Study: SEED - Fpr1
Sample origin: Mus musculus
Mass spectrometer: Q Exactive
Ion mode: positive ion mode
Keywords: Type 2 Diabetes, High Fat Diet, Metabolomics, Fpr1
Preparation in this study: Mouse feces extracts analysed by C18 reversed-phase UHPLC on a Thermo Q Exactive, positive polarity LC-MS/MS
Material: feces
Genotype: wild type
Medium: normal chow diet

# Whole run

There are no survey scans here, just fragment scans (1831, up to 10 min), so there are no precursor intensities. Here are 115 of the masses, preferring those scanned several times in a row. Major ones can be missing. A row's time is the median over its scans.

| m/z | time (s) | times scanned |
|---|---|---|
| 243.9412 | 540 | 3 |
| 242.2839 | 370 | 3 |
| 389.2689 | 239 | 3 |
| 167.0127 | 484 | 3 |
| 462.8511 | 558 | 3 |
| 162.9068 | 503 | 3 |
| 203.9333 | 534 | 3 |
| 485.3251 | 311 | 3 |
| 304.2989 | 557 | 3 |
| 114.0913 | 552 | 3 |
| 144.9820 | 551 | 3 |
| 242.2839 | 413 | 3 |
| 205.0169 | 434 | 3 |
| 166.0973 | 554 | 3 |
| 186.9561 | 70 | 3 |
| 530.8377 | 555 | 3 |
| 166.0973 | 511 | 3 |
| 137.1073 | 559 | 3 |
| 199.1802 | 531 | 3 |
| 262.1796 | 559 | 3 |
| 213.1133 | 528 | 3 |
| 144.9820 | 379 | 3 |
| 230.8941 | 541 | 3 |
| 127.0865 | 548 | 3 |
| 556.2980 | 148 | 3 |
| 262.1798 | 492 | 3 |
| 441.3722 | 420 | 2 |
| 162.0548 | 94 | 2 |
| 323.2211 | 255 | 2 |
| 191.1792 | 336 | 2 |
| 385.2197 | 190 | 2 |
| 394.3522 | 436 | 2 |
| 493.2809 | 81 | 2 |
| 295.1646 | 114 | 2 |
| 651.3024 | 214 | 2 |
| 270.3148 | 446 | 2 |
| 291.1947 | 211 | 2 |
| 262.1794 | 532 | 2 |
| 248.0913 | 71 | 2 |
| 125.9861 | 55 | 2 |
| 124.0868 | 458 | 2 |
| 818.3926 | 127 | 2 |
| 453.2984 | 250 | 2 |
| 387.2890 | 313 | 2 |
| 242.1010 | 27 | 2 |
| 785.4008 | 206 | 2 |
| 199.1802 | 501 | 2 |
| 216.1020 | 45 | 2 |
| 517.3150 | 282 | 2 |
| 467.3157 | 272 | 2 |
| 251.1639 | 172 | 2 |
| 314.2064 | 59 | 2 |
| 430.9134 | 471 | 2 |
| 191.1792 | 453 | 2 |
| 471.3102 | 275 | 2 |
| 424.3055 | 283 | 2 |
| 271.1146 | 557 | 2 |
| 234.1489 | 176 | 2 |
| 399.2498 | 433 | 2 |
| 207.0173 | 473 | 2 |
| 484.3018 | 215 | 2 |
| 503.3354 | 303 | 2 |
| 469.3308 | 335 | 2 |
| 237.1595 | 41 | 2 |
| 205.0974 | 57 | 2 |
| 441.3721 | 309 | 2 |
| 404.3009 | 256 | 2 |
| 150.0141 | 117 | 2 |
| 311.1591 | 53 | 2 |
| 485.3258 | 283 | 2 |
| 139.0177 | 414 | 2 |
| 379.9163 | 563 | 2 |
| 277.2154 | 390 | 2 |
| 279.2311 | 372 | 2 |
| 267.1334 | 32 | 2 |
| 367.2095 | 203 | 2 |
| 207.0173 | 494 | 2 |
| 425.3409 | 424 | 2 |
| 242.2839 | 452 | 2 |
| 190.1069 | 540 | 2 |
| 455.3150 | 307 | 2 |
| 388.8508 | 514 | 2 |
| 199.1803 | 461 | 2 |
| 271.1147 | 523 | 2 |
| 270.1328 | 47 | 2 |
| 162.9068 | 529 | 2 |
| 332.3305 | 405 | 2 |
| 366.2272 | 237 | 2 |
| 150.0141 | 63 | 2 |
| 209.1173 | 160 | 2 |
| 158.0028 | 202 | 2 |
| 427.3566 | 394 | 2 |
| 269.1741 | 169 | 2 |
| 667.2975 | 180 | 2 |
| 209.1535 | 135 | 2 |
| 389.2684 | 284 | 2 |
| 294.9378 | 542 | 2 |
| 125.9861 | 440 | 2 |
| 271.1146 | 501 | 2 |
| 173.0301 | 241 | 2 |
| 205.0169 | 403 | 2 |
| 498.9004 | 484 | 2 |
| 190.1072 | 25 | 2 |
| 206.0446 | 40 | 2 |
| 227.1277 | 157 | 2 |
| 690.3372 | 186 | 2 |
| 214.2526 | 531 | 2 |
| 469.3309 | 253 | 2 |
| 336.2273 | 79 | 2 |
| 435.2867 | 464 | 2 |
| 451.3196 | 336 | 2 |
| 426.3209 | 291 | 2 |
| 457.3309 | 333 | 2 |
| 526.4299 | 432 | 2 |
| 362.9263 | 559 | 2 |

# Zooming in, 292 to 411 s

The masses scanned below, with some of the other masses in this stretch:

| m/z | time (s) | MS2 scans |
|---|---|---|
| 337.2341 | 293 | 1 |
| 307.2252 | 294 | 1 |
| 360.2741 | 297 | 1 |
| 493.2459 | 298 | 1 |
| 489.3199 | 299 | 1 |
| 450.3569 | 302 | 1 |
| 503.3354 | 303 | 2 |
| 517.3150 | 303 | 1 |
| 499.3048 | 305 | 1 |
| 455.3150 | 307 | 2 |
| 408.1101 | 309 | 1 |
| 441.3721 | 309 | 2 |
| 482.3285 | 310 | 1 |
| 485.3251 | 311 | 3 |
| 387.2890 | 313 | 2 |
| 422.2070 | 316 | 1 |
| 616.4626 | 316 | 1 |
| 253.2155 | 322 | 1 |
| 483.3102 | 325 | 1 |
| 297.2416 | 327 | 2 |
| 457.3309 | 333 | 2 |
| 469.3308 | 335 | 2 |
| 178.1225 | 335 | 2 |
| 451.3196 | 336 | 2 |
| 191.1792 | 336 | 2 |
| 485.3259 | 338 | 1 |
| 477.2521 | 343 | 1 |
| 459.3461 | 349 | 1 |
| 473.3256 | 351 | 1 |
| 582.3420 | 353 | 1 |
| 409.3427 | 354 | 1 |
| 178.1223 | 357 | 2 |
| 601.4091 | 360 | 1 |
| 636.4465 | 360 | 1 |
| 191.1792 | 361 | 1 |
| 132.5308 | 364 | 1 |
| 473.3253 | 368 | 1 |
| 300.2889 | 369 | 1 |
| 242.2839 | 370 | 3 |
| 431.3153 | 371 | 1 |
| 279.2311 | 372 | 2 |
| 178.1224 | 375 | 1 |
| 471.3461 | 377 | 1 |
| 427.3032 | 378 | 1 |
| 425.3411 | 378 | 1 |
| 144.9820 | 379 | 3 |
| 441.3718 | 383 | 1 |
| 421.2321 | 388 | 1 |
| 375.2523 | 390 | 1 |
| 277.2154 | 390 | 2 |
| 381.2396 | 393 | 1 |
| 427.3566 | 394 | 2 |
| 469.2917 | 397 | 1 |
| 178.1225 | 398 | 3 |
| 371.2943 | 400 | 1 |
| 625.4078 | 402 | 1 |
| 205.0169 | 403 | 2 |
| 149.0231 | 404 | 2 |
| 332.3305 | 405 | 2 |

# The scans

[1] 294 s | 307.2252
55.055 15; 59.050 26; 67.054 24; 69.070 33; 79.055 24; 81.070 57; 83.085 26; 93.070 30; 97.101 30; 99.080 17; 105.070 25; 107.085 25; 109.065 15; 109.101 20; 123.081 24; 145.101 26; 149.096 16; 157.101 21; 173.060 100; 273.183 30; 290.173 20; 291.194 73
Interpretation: Ion formula C19H31O3+; adduct and structure open. May be an in-source fragment.

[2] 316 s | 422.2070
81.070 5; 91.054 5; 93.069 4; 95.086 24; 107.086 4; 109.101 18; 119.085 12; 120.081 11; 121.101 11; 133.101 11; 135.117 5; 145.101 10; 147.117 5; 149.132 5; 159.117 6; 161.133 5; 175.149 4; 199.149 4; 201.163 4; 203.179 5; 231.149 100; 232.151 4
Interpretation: Assigned ions: 231.149 C14H19N2O+, 119.085 C9H11+, 109.101 C8H13+, 95.086 C7H11+. Ion C24H28N3O4+, likely [M+H]+ of C24H27N3O4; structure open.

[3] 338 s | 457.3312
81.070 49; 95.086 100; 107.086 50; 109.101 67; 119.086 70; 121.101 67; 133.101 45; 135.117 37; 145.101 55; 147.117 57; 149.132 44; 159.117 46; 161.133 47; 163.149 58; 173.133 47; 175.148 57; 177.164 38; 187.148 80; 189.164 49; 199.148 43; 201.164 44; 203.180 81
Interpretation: Peaks explained: 203.180 C15H23+, 187.148 C14H19+, 121.101 C9H13+, 119.086 C9H11+, 109.101 C8H13+, 95.086 C7H11+. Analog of Betulonic acid (C=C(C)C1CCC2(C(=O)O)CCC3(C)C(CCC4C5(C)CCC(=O)C(C)(C)C5CCC43C)C12); mass difference +1.9793, +O -CH2. Likely C29H44O4, observed as [M+H]+. The link is tentative.

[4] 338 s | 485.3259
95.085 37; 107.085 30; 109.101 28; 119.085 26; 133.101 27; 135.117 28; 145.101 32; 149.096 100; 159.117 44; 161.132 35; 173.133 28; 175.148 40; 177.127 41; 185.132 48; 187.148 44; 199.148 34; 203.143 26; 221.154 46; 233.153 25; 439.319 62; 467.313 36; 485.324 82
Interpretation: Level 3: related to the [M+H-H2O]+ ion of Asiatic Acid, CC1CCC2(C(=O)O)CCC3(C)C(=CCC4C5(C)CC(O)C(O)C(C)(CO)C5CCC43C)C2C1C, with +O -H2 (+13.9793 Da). Ion formula C30H45O5+. The scaffold is a hypothesis.

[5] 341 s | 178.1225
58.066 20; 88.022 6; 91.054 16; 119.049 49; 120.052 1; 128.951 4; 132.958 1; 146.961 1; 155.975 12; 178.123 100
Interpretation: Assigned product ions: 119.049 C8H7O+, 58.066 C3H8N+. Ion formula C11H16NO+; adduct and structure open.
Chance of each structure for C11H16NO [M]+: (3-formylphenyl)methyl-trimethylazanium, C[N+](C)(C)Cc1cccc(C=O)c1, p=0.34 | (2-formylphenyl)methyl-trimethylazanium, C[N+](C)(C)Cc1ccccc1C=O, p=0.27 | trimethyl(phenacyl)azanium, C[N+](C)(C)CC(=O)c1ccccc1, p=0.16 | (4-formylphenyl)methyl-trimethylazanium, C[N+](C)(C)Cc1ccc(C=O)cc1, p=0.04 | other, p=0.19

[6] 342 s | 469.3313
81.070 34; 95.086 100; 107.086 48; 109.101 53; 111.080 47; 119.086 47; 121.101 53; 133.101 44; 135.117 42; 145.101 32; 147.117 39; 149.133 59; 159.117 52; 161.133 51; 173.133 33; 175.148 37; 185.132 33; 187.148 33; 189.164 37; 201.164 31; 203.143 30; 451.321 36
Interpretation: Ion formula C30H45O4+; adduct and structure open.

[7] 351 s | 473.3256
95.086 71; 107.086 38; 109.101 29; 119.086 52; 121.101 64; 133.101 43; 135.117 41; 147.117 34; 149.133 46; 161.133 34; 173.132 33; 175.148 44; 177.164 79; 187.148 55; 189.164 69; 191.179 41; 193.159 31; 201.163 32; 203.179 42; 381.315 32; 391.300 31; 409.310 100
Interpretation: Fragments: 409.310 C28H41O2+, 177.164 C13H21+. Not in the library, but it fragments like Platanic acid (CC(=O)C1CCC2(C(=O)O)CCC3(C)C(CCC4C5(C)CCC(O)C(C)(C)C5CCC43C)C12) offset by +13.9793 = +O -H2. Likely C29H44O5, observed as [M+H]+. Likely change: CH2 oxidized to a carbonyl. The scaffold is a hypothesis.

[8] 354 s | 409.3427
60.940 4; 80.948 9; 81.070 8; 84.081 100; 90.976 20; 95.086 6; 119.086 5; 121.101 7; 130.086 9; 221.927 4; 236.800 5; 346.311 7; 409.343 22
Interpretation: Probably FA 18:2 amide of lysine, C24H44N2O3, as [M+H]+.

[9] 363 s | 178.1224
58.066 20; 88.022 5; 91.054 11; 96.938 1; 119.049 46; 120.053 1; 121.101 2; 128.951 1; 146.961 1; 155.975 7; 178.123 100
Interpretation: Ion formula C11H16NO+; adduct and structure open.
Chance of each structure for C11H16NO [M]+: (3-formylphenyl)methyl-trimethylazanium, C[N+](C)(C)Cc1cccc(C=O)c1, p=0.34 | (2-formylphenyl)methyl-trimethylazanium, C[N+](C)(C)Cc1ccccc1C=O, p=0.27 | trimethyl(phenacyl)azanium, C[N+](C)(C)CC(=O)c1ccccc1, p=0.16 | (4-formylphenyl)methyl-trimethylazanium, C[N+](C)(C)Cc1ccc(C=O)cc1, p=0.04 | other, p=0.19

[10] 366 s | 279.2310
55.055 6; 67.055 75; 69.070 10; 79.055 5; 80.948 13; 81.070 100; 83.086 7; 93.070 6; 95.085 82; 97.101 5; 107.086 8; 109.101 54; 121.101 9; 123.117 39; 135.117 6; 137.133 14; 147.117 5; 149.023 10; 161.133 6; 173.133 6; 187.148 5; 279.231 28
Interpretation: Fragments: 109.101 C8H13+, 95.085 C7H11+, 81.070 C6H9+, 67.055 C5H7+. Ion formula C18H31O2+; adduct and structure open. Likely class: Fatty Acyls.

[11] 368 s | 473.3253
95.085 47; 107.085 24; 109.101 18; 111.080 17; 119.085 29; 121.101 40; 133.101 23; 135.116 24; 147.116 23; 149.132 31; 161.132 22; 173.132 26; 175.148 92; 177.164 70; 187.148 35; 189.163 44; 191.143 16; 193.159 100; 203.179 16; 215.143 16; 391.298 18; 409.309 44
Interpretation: Peaks explained: 193.159 C13H21O+, 177.164 C13H21+, 175.148 C13H19+. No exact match. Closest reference: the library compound, C=C(C)C1CCC2(C(=O)O)CCC3(C)C(CCC4C5(C)CCC(=O)C(C)(C)C5C(O)CC43C)C12 ([M+H]+ 471.3469), shifted by +1.9793 (+O -CH2). Ion C29H45O5+, neutral C29H44O5. The link is tentative.

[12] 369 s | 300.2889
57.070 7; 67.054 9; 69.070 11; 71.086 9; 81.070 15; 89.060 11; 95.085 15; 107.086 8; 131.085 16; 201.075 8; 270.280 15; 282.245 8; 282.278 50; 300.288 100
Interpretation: Fragment formulas: 282.278 C18H36NO+, 270.280 C17H36NO+, 95.085 C7H11+, 81.070 C6H9+. Ion formula C18H38NO2+; adduct and structure open.
Chance of each structure for C18H37NO2 [M+H]+: 3-dehydro-sphinganine, CCCCCCCCCCCCCCCC(=O)C(N)CO, p=0.14 | other, p=0.86

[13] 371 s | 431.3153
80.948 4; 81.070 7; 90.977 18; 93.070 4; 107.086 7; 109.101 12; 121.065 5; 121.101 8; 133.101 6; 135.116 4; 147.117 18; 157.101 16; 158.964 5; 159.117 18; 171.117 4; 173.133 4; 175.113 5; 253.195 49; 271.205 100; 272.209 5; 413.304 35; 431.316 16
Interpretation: Assigned ions: 413.304 C27H41O3+, 271.205 C19H27O+, 253.195 C19H25+, 147.117 C11H15+. Ion formula C27H43O4+; adduct and structure open.

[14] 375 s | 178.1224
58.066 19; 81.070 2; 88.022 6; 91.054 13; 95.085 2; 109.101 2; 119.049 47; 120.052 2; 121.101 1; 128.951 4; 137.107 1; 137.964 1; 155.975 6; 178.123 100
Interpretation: Assigned ions: 119.049 C8H7O+, 109.101 C8H13+, 91.054 C7H7+, 58.066 C3H8N+. Ion formula C11H16NO+; adduct and structure open.
Chance of each structure for C11H16NO [M]+: (3-formylphenyl)methyl-trimethylazanium, C[N+](C)(C)Cc1cccc(C=O)c1, p=0.34 | (2-formylphenyl)methyl-trimethylazanium, C[N+](C)(C)Cc1ccccc1C=O, p=0.27 | trimethyl(phenacyl)azanium, C[N+](C)(C)CC(=O)c1ccccc1, p=0.16 | (4-formylphenyl)methyl-trimethylazanium, C[N+](C)(C)Cc1ccc(C=O)cc1, p=0.04 | other, p=0.19

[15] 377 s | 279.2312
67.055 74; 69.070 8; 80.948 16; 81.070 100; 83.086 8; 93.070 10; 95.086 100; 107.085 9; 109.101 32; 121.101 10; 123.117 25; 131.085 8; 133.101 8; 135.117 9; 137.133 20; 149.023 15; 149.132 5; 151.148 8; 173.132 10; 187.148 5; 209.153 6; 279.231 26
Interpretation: Fragments: 95.086 C7H11+, 81.070 C6H9+, 67.055 C5H7+. Ion formula C18H31O2+; adduct and structure open.

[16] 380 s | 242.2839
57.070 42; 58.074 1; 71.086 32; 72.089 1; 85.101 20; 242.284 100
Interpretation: Fragment formulas: 85.101 C6H13+, 71.086 C5H11+, 57.070 C4H9+. Ion formula C16H36N+; adduct and structure open.

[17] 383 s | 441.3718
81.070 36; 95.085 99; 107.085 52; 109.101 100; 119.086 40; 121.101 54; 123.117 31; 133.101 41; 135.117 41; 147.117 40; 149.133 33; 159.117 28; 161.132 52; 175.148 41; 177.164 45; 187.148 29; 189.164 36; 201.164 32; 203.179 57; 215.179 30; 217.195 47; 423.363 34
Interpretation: Assigned ions: 203.179 C15H23+, 121.101 C9H13+, 109.101 C8H13+, 95.085 C7H11+. Ion formula C30H49O2+; adduct and structure open.

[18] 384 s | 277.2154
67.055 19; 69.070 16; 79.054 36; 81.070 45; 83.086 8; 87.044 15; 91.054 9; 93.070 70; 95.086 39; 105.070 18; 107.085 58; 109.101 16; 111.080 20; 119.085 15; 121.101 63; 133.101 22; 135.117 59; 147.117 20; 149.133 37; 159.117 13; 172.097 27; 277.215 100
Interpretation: Assigned product ions: 135.117 C10H15+, 121.101 C9H13+, 107.085 C8H11+, 95.086 C7H11+, 93.070 C7H9+, 81.070 C6H9+. Ion formula C18H29O2+; adduct and structure open.

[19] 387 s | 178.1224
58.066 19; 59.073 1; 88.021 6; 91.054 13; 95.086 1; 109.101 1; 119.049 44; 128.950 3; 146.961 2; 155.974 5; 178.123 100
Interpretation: Fragments: 119.049 C8H7O+, 58.066 C3H8N+. Ion formula C11H16NO+; adduct and structure open.
Chance of each structure for C11H16NO [M]+: (3-formylphenyl)methyl-trimethylazanium, C[N+](C)(C)Cc1cccc(C=O)c1, p=0.34 | (2-formylphenyl)methyl-trimethylazanium, C[N+](C)(C)Cc1ccccc1C=O, p=0.27 | trimethyl(phenacyl)azanium, C[N+](C)(C)CC(=O)c1ccccc1, p=0.16 | (4-formylphenyl)methyl-trimethylazanium, C[N+](C)(C)Cc1ccc(C=O)cc1, p=0.04 | other, p=0.19

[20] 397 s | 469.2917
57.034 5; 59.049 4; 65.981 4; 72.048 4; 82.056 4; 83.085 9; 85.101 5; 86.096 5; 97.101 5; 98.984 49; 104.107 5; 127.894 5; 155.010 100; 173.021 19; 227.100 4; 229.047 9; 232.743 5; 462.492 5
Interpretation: Probably LPG O-16:1, C22H45O8P, as [M+H]+.

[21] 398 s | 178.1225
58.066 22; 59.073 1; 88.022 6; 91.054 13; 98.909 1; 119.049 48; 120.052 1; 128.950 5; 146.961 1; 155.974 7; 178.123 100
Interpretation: Assigned product ions: 119.049 C8H7O+, 91.054 C7H7+, 58.066 C3H8N+. Ion formula C11H16NO+; adduct and structure open.
Chance of each structure for C11H16NO [M]+: (3-formylphenyl)methyl-trimethylazanium, C[N+](C)(C)Cc1cccc(C=O)c1, p=0.34 | (2-formylphenyl)methyl-trimethylazanium, C[N+](C)(C)Cc1ccccc1C=O, p=0.27 | trimethyl(phenacyl)azanium, C[N+](C)(C)CC(=O)c1ccccc1, p=0.16 | (4-formylphenyl)methyl-trimethylazanium, C[N+](C)(C)Cc1ccc(C=O)cc1, p=0.04 | other, p=0.19

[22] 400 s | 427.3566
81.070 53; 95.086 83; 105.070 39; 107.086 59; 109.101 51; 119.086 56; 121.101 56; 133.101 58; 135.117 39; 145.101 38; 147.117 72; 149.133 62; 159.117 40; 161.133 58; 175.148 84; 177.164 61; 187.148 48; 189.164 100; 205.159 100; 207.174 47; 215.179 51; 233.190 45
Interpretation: Peaks explained: 205.159 C14H21O+, 189.164 C14H21+, 175.148 C13H19+. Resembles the [M+H]+ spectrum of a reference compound (CC(=CCCC(C)C1CCC2(C)C3=CCC4C(C)(C)C(=O)CCC4(C)C3CCC12C)C(=O)O, m/z 455.3520); the precursor differs by -CO. Ion C29H47O2+, neutral C29H46O2. The formula is firmer than the structure.

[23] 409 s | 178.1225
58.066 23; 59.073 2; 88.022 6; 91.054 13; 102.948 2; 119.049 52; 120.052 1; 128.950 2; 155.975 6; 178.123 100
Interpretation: Assigned ions: 119.049 C8H7O+, 91.054 C7H7+, 58.066 C3H8N+. Ion formula C11H16NO+; adduct and structure open. Likely class: Benzene and substituted derivatives.
Chance of each structure for C11H16NO [M]+: (3-formylphenyl)methyl-trimethylazanium, C[N+](C)(C)Cc1cccc(C=O)c1, p=0.34 | (2-formylphenyl)methyl-trimethylazanium, C[N+](C)(C)Cc1ccccc1C=O, p=0.27 | trimethyl(phenacyl)azanium, C[N+](C)(C)CC(=O)c1ccccc1, p=0.16 | (4-formylphenyl)methyl-trimethylazanium, C[N+](C)(C)Cc1ccc(C=O)cc1, p=0.04 | other, p=0.19

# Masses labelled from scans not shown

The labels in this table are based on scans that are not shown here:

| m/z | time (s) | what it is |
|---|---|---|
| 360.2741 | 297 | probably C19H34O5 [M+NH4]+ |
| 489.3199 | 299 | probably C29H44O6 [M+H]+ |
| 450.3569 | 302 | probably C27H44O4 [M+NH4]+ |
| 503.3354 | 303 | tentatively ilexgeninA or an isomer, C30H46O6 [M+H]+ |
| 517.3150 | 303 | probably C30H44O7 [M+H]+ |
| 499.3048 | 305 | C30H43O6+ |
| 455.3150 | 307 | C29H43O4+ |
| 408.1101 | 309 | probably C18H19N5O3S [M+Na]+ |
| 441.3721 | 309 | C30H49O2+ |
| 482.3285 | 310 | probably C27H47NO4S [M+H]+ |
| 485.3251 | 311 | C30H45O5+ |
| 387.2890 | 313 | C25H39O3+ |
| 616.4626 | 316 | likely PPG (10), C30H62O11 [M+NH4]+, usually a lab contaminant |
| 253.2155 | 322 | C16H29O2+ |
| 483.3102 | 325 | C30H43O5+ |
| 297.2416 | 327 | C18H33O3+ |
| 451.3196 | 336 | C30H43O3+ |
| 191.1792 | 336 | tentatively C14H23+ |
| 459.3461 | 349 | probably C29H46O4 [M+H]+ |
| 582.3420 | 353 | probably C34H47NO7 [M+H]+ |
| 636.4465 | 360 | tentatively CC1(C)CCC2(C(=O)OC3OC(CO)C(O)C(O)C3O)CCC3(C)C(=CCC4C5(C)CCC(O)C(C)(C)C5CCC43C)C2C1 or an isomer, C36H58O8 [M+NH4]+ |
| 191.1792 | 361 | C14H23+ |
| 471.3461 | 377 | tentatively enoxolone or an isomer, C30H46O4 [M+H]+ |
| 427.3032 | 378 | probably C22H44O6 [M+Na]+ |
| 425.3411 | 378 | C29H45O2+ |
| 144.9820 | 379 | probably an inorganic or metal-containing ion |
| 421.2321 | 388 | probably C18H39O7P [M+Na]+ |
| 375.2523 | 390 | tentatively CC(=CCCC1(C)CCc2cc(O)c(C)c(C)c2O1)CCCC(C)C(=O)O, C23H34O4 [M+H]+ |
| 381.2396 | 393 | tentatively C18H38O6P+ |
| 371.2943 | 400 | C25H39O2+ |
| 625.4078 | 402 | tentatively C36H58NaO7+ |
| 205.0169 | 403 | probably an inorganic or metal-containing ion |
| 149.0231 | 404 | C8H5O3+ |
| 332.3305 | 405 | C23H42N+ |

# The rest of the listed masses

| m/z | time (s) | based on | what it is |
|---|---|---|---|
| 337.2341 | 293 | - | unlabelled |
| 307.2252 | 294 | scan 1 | probably C19H31O3+ |
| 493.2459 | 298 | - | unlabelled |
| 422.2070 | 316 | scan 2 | probably C24H27N3O4 [M+H]+ |
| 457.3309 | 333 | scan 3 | probably C29H44O4 [M+H]+ |
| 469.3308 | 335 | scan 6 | C30H45O4+ |
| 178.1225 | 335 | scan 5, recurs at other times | C11H16NO+ (perhaps background, or a peak's tail) |
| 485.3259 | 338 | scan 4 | C30H45O5+ |
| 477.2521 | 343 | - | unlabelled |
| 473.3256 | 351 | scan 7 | probably C29H44O5 [M+H]+ |
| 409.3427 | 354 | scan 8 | likely FA 18:2 amide of lysine, C24H44N2O3 [M+H]+ |
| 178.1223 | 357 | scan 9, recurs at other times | C11H16NO+ (perhaps background, or a peak's tail) |
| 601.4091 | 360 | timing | probably [M+H-H2O]+ of the molecule that gives 636.4465 (C36H58O8) |
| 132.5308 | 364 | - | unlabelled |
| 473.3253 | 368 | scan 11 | probably C29H44O5 [M+H]+ |
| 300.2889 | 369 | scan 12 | C18H38NO2+ |
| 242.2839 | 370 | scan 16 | C16H36N+ |
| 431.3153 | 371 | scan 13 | C27H43O4+ |
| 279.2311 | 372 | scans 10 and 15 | C18H31O2+ |
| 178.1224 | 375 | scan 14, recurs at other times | C11H16NO+ (perhaps background, or a peak's tail) |
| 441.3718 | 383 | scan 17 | C30H49O2+ |
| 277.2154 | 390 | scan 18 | C18H29O2+ |
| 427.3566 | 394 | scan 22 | probably C29H46O2 [M+H]+ |
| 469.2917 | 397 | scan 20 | likely LPG O-16:1, C22H45O8P [M+H]+ |
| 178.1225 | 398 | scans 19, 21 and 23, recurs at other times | C11H16NO+ (perhaps background, or a peak's tail) |

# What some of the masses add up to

- At 360 s, 2 masses probably come from one molecule, tentatively CC1(C)CCC2(C(=O)OC3OC(CO)C(O)C(O)C3O)CCC3(C)C(=CCC4C5(C)CCC(O)C(C)(C)C5CCC43C)C2C1 or an isomer (C36H58O8): 636.4465 [M+NH4]+ and 601.4091 [M+H-H2O]+.